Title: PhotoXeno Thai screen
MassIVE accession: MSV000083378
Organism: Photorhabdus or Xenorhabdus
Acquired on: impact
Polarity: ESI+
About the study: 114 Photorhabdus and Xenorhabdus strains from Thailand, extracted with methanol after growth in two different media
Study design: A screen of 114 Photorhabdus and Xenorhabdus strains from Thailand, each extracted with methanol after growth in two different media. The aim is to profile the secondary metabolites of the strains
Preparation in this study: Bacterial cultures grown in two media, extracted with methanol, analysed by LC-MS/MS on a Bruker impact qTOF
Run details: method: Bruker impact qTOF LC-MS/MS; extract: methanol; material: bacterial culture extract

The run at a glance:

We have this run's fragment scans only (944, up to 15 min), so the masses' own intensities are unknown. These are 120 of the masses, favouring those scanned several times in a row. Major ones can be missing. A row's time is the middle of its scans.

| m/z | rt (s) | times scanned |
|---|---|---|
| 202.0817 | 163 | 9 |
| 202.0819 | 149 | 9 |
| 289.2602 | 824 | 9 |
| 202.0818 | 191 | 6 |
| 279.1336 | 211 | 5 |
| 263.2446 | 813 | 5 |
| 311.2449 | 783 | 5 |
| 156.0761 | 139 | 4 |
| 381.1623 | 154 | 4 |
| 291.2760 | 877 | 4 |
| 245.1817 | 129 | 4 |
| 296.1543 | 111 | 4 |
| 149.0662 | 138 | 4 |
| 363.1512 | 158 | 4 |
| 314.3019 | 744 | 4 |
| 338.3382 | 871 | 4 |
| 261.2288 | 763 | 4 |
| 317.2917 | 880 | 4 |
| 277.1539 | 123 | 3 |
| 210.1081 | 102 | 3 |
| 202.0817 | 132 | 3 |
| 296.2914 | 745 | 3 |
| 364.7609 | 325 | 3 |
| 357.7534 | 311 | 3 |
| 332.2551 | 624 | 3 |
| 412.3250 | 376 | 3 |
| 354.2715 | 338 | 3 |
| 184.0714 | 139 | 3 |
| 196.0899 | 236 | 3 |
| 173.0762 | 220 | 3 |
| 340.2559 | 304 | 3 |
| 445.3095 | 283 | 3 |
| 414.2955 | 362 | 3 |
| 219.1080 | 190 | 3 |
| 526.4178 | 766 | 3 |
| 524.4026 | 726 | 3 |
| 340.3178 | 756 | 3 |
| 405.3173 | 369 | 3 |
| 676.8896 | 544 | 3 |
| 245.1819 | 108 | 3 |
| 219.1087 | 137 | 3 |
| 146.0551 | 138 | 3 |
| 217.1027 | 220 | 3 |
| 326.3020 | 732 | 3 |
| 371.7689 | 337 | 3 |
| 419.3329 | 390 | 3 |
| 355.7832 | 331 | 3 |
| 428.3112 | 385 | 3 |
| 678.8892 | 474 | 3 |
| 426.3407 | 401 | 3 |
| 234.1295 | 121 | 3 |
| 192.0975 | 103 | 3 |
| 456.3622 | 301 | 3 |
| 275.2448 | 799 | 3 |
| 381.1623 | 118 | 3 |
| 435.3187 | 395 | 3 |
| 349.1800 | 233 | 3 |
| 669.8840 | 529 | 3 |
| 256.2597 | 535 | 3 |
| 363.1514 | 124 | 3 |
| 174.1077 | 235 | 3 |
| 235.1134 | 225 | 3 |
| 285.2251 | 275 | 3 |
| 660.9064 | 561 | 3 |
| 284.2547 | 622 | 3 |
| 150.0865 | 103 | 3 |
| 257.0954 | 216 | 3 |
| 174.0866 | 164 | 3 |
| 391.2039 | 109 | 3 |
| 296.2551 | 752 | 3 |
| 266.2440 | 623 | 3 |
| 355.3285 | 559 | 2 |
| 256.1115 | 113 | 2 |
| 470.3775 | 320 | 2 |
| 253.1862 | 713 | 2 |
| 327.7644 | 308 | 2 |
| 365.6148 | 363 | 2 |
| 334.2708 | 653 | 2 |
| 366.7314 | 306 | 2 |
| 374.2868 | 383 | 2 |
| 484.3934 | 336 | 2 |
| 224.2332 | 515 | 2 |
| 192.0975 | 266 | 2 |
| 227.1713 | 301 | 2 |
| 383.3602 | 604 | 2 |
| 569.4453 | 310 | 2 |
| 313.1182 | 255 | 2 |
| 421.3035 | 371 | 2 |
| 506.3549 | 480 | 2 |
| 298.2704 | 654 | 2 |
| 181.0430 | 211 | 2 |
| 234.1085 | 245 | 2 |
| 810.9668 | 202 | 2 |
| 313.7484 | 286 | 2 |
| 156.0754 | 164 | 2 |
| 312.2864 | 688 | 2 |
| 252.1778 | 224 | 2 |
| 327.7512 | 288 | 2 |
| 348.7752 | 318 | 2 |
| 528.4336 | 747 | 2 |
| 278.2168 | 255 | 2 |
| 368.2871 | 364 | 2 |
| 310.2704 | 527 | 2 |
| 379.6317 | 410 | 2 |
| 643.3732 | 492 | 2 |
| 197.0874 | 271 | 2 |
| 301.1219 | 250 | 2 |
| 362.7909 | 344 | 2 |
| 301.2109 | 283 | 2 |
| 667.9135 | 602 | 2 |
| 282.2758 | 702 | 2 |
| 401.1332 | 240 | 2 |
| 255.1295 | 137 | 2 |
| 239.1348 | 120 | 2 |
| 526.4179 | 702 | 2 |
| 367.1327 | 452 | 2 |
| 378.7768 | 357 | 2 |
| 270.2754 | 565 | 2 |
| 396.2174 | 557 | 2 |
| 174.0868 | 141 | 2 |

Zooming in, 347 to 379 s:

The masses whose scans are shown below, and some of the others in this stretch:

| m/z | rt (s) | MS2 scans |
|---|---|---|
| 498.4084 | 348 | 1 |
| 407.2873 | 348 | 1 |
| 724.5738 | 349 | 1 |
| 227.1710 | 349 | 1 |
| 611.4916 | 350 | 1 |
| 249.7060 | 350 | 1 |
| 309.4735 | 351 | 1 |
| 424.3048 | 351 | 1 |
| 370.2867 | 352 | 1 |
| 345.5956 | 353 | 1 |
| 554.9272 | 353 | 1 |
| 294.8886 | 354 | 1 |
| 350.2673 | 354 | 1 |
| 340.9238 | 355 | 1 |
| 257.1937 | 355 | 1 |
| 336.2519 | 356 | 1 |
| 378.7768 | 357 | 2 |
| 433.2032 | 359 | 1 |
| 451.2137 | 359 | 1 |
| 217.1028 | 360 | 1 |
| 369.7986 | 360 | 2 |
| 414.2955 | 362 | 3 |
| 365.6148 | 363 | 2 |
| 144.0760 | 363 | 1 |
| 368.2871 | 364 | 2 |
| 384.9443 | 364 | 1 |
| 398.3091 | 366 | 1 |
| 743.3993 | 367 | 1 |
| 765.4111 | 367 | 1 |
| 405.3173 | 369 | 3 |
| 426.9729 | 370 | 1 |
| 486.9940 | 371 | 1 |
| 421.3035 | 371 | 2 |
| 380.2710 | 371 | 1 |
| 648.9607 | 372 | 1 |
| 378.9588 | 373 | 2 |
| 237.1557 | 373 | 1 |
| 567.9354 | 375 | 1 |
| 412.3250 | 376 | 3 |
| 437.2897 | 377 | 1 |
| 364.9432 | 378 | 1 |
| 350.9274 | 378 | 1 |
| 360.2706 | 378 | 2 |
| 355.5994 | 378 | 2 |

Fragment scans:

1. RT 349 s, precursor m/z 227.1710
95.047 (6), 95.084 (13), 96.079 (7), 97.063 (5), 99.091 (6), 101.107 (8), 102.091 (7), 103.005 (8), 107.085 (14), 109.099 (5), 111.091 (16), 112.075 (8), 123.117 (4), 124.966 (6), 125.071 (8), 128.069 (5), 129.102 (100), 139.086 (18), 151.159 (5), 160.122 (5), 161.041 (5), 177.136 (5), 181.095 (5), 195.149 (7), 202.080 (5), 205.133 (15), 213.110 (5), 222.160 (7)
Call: Best ion formula, uncertain: C12H23N2O2+. This scan alone may not settle the call. Confidence 0.59.
Chance of each structure for C12H22N2O2 [M+H]+:
  Cyclo(L-leucyl-leucyl), CC(C)CC1NC(=O)C(CC(C)C)NC1=O 26%
  Cyclo-(Leu-Ile), CCC(C)C1N=C(O)C(CC(C)C)N=C1O 3%
  cyclo(L-isoleucyl-isoleucyl), CCC(C)C1NC(=O)C(C(C)CC)NC1=O 3%
  something else 68%

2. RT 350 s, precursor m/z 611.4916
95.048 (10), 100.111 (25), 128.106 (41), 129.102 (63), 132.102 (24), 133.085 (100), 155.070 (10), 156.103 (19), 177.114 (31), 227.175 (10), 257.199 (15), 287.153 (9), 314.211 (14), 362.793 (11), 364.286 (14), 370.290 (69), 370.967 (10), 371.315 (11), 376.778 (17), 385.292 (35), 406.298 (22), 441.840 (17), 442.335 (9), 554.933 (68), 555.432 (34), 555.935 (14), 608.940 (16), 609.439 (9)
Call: Neutral losses: C4H8 to 555.432. Small ions: 156.103 C8H14NO2+, 100.111 C6H14N+.

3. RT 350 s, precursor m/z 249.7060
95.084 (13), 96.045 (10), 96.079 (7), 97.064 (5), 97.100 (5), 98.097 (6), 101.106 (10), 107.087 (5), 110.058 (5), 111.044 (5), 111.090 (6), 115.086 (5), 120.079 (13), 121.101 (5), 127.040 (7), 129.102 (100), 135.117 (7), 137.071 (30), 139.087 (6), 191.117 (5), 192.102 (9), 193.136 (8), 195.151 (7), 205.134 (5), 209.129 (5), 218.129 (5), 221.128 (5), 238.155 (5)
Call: Unassigned.

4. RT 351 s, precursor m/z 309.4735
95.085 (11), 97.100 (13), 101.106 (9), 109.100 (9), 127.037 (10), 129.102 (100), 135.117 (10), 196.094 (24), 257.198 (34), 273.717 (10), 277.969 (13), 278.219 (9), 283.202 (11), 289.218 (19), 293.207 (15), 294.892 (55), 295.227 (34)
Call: Small ions: 101.106 C5H13N2+, 97.100 C7H13+.

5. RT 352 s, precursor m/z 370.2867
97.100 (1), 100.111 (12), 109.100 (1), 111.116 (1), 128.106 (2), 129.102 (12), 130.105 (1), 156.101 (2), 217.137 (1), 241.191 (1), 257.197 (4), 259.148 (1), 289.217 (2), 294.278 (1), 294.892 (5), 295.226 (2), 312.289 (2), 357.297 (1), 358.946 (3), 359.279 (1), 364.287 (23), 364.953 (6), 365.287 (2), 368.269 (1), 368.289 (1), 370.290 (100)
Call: Small ions: 100.111 C6H14N+, 97.100 C7H13+.

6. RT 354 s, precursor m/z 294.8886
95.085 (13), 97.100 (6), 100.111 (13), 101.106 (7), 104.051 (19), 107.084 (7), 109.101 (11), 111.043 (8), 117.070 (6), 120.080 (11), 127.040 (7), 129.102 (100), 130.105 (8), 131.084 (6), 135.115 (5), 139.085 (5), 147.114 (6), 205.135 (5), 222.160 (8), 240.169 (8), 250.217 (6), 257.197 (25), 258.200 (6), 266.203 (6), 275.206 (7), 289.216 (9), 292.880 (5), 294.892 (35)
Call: Unassigned.

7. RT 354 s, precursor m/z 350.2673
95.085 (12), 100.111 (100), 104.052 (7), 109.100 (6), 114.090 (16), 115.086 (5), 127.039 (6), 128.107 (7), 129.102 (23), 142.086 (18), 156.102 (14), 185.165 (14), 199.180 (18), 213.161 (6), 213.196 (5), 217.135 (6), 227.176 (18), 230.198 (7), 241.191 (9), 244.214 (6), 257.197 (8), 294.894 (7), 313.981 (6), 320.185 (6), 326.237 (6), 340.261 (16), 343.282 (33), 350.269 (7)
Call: Best ion formula, uncertain: C21H36NO3+. Confidence 0.64.

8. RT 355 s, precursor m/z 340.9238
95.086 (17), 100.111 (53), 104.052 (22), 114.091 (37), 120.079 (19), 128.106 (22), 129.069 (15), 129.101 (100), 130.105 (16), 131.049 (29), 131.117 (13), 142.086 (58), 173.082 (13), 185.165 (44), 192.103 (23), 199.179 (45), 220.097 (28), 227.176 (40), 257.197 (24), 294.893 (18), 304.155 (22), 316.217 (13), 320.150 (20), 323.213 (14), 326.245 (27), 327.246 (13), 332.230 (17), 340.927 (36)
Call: Small ions: 100.111 C6H14N+, 95.086 C7H11+.

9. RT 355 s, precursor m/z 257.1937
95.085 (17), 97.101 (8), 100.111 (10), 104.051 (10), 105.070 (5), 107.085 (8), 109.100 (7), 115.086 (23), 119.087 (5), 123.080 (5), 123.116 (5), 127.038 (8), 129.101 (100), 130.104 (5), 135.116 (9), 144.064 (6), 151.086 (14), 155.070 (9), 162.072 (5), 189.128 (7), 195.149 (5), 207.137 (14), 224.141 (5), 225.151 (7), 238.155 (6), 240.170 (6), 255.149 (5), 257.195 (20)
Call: The ion at 129.101 would be the monomer if this is a proton-bound dimer. Small ions: 115.086 C5H11N2O+, 100.111 C6H14N+, 97.101 C7H13+. Candidate ion formulas, none certain: C12H25N4O2+ 0.45.

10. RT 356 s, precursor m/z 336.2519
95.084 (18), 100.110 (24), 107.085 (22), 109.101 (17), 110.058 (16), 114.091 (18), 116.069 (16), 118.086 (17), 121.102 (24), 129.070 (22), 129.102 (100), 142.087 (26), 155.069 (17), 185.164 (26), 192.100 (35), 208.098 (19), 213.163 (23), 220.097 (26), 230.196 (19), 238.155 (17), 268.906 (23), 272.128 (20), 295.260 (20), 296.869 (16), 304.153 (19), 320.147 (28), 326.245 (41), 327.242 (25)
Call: Best ion formula, uncertain: C20H34NO3+.

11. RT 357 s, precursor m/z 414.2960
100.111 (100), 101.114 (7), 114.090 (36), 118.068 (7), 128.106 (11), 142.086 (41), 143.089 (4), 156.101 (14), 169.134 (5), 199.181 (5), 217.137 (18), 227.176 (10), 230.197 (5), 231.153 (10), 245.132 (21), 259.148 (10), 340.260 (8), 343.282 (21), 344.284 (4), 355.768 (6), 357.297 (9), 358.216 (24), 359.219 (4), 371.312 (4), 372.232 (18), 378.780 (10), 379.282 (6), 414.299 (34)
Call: Small ions: 100.111 C6H14N+. Candidate ion formulas, none certain: C26H40NO3+ 0.35.

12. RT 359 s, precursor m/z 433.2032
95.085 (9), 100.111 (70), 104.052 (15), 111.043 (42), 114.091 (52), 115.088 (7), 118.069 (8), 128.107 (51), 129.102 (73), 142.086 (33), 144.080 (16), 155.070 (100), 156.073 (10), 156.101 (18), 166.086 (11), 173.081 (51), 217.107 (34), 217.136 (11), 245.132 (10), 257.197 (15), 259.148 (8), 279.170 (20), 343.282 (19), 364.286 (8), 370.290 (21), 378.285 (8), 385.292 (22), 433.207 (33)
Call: Small ions: 115.088 C5H11N2O+, 100.111 C6H14N+.

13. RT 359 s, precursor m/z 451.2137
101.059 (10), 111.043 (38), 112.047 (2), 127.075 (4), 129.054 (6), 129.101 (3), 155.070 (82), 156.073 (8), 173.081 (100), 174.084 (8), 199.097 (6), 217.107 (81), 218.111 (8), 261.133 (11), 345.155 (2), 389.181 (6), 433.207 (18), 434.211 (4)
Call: C20H35O11+; most likely C20H34O11 as [M+H]+. No structure assigned. Confidence 1.00.
Chance of each structure for C20H34O11 [M+H]+:
  O=C(O)CCCCC(=O)OCCOCCOC(=O)CCCCC(=O)OCCOCCO (in silico) 8%
  O=C(CCCCC(=O)OCCOCCOC(=O)CCCCC(=O)OCCO)OCCO (in silico) 6%
  something else 86%

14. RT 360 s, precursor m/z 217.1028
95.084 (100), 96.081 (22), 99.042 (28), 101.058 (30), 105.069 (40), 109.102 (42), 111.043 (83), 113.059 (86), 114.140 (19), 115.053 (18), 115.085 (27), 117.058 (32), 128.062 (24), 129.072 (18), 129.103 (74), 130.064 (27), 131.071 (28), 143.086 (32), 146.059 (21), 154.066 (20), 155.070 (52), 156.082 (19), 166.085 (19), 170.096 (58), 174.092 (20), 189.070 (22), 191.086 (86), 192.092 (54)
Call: Neutral losses: C2H4 to 189.070. Small ions: 115.085 C5H11N2O+, 109.102 C8H13+, 96.081 C6H10N+.

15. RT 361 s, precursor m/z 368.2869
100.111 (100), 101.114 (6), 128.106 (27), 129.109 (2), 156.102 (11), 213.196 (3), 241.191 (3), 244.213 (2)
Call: Small ions: 100.111 C6H14N+. Candidate ion formulas, none certain: C20H38N3O3+ 0.36.

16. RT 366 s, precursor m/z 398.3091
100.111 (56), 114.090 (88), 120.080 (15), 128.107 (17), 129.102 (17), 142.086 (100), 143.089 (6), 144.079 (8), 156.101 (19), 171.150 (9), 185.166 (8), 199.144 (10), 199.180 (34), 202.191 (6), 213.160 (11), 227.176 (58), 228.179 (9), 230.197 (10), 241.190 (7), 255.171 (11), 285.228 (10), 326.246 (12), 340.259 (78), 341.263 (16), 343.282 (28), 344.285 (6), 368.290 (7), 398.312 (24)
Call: Small ions: 100.111 C6H14N+.

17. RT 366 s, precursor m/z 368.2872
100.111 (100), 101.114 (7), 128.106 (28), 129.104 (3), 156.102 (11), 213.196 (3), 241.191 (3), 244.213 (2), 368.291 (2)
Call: Small ions: 100.111 C6H14N+. Candidate ion formulas, none certain: C20H38N3O3+ 0.42.

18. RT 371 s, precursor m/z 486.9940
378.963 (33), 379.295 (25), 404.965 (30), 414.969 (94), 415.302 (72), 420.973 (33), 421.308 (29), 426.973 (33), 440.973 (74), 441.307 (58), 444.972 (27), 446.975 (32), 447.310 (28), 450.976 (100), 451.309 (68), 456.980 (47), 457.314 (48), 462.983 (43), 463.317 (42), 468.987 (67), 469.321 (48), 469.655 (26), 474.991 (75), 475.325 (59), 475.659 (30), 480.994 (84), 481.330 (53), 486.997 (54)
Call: Neutral losses: H2O to 468.987, CH2O to 456.980, 2 H2O to 450.976, C2H4O2 to 426.973. Best ion formula, uncertain: C21H16BrN2O5S+. Some main peaks are unassigned, so the spectrum may be mixed.

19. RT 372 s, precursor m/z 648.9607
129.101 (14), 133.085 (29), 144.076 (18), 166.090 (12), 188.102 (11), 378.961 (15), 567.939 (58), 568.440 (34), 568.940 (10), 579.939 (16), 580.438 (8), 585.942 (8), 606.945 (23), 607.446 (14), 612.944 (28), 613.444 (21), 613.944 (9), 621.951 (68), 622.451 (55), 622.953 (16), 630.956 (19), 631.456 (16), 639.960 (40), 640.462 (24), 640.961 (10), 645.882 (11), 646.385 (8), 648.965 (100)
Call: Neutral losses: H2O to 630.956, HCN to 621.951, 2 H2O to 612.944.

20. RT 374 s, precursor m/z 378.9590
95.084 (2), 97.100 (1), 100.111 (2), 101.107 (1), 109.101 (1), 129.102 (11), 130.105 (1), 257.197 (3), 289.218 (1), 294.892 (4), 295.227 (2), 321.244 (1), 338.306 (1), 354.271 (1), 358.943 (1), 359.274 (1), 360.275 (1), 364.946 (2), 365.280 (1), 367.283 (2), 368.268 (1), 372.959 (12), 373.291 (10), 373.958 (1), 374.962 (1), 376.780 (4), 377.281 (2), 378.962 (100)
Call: Small ions: 101.107 C5H13N2+, 100.111 C6H14N+, 97.100 C7H13+.

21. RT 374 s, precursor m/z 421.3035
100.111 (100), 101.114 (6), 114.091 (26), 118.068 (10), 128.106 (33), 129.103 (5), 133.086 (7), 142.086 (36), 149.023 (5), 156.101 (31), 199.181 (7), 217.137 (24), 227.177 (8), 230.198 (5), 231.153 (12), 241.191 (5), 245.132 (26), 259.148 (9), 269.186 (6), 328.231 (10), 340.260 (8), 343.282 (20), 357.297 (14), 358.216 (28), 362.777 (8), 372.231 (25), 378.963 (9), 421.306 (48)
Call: Small ions: 129.103 C6H13N2O+, 100.111 C6H14N+.

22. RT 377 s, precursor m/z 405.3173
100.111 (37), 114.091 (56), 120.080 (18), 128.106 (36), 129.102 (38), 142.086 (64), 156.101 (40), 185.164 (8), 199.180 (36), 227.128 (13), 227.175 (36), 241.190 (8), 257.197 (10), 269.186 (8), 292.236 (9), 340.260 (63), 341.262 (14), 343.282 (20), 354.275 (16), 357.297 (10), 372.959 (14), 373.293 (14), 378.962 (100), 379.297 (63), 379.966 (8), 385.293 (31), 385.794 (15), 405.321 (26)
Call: Neutral losses: CH4O to 373.293. Small ions: 100.111 C6H14N+.

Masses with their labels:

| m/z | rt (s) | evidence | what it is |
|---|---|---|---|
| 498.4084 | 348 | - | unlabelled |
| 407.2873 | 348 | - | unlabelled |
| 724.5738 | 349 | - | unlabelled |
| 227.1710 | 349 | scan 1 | tentatively C12H23N2O2+ |
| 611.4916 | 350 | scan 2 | unlabelled |
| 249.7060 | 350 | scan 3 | unlabelled |
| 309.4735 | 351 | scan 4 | unlabelled |
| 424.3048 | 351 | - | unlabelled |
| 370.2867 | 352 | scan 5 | unlabelled |
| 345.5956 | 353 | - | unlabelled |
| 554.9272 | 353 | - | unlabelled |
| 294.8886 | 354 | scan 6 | unlabelled |
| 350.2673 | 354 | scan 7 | tentatively C21H36NO3+ |
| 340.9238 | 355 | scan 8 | unlabelled |
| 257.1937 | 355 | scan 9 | unlabelled |
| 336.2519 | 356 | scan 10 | tentatively C20H34NO3+ |
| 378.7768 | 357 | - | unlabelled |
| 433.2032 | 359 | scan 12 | unlabelled |
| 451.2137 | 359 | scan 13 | probably C20H34O11 [M+H]+ |
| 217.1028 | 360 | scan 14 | unlabelled |
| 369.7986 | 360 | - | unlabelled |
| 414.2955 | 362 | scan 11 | unlabelled |
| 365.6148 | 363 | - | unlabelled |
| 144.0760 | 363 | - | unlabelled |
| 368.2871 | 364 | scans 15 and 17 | unlabelled |
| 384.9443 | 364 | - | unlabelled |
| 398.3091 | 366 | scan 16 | unlabelled |
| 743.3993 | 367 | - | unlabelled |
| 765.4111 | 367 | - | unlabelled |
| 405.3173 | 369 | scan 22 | unlabelled |
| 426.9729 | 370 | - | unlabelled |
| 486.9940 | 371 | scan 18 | tentatively C21H16BrN2O5S+ (the spectrum may be mixed) |
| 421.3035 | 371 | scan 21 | unlabelled |
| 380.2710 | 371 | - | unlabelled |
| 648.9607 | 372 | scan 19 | unlabelled |
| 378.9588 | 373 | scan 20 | unlabelled |
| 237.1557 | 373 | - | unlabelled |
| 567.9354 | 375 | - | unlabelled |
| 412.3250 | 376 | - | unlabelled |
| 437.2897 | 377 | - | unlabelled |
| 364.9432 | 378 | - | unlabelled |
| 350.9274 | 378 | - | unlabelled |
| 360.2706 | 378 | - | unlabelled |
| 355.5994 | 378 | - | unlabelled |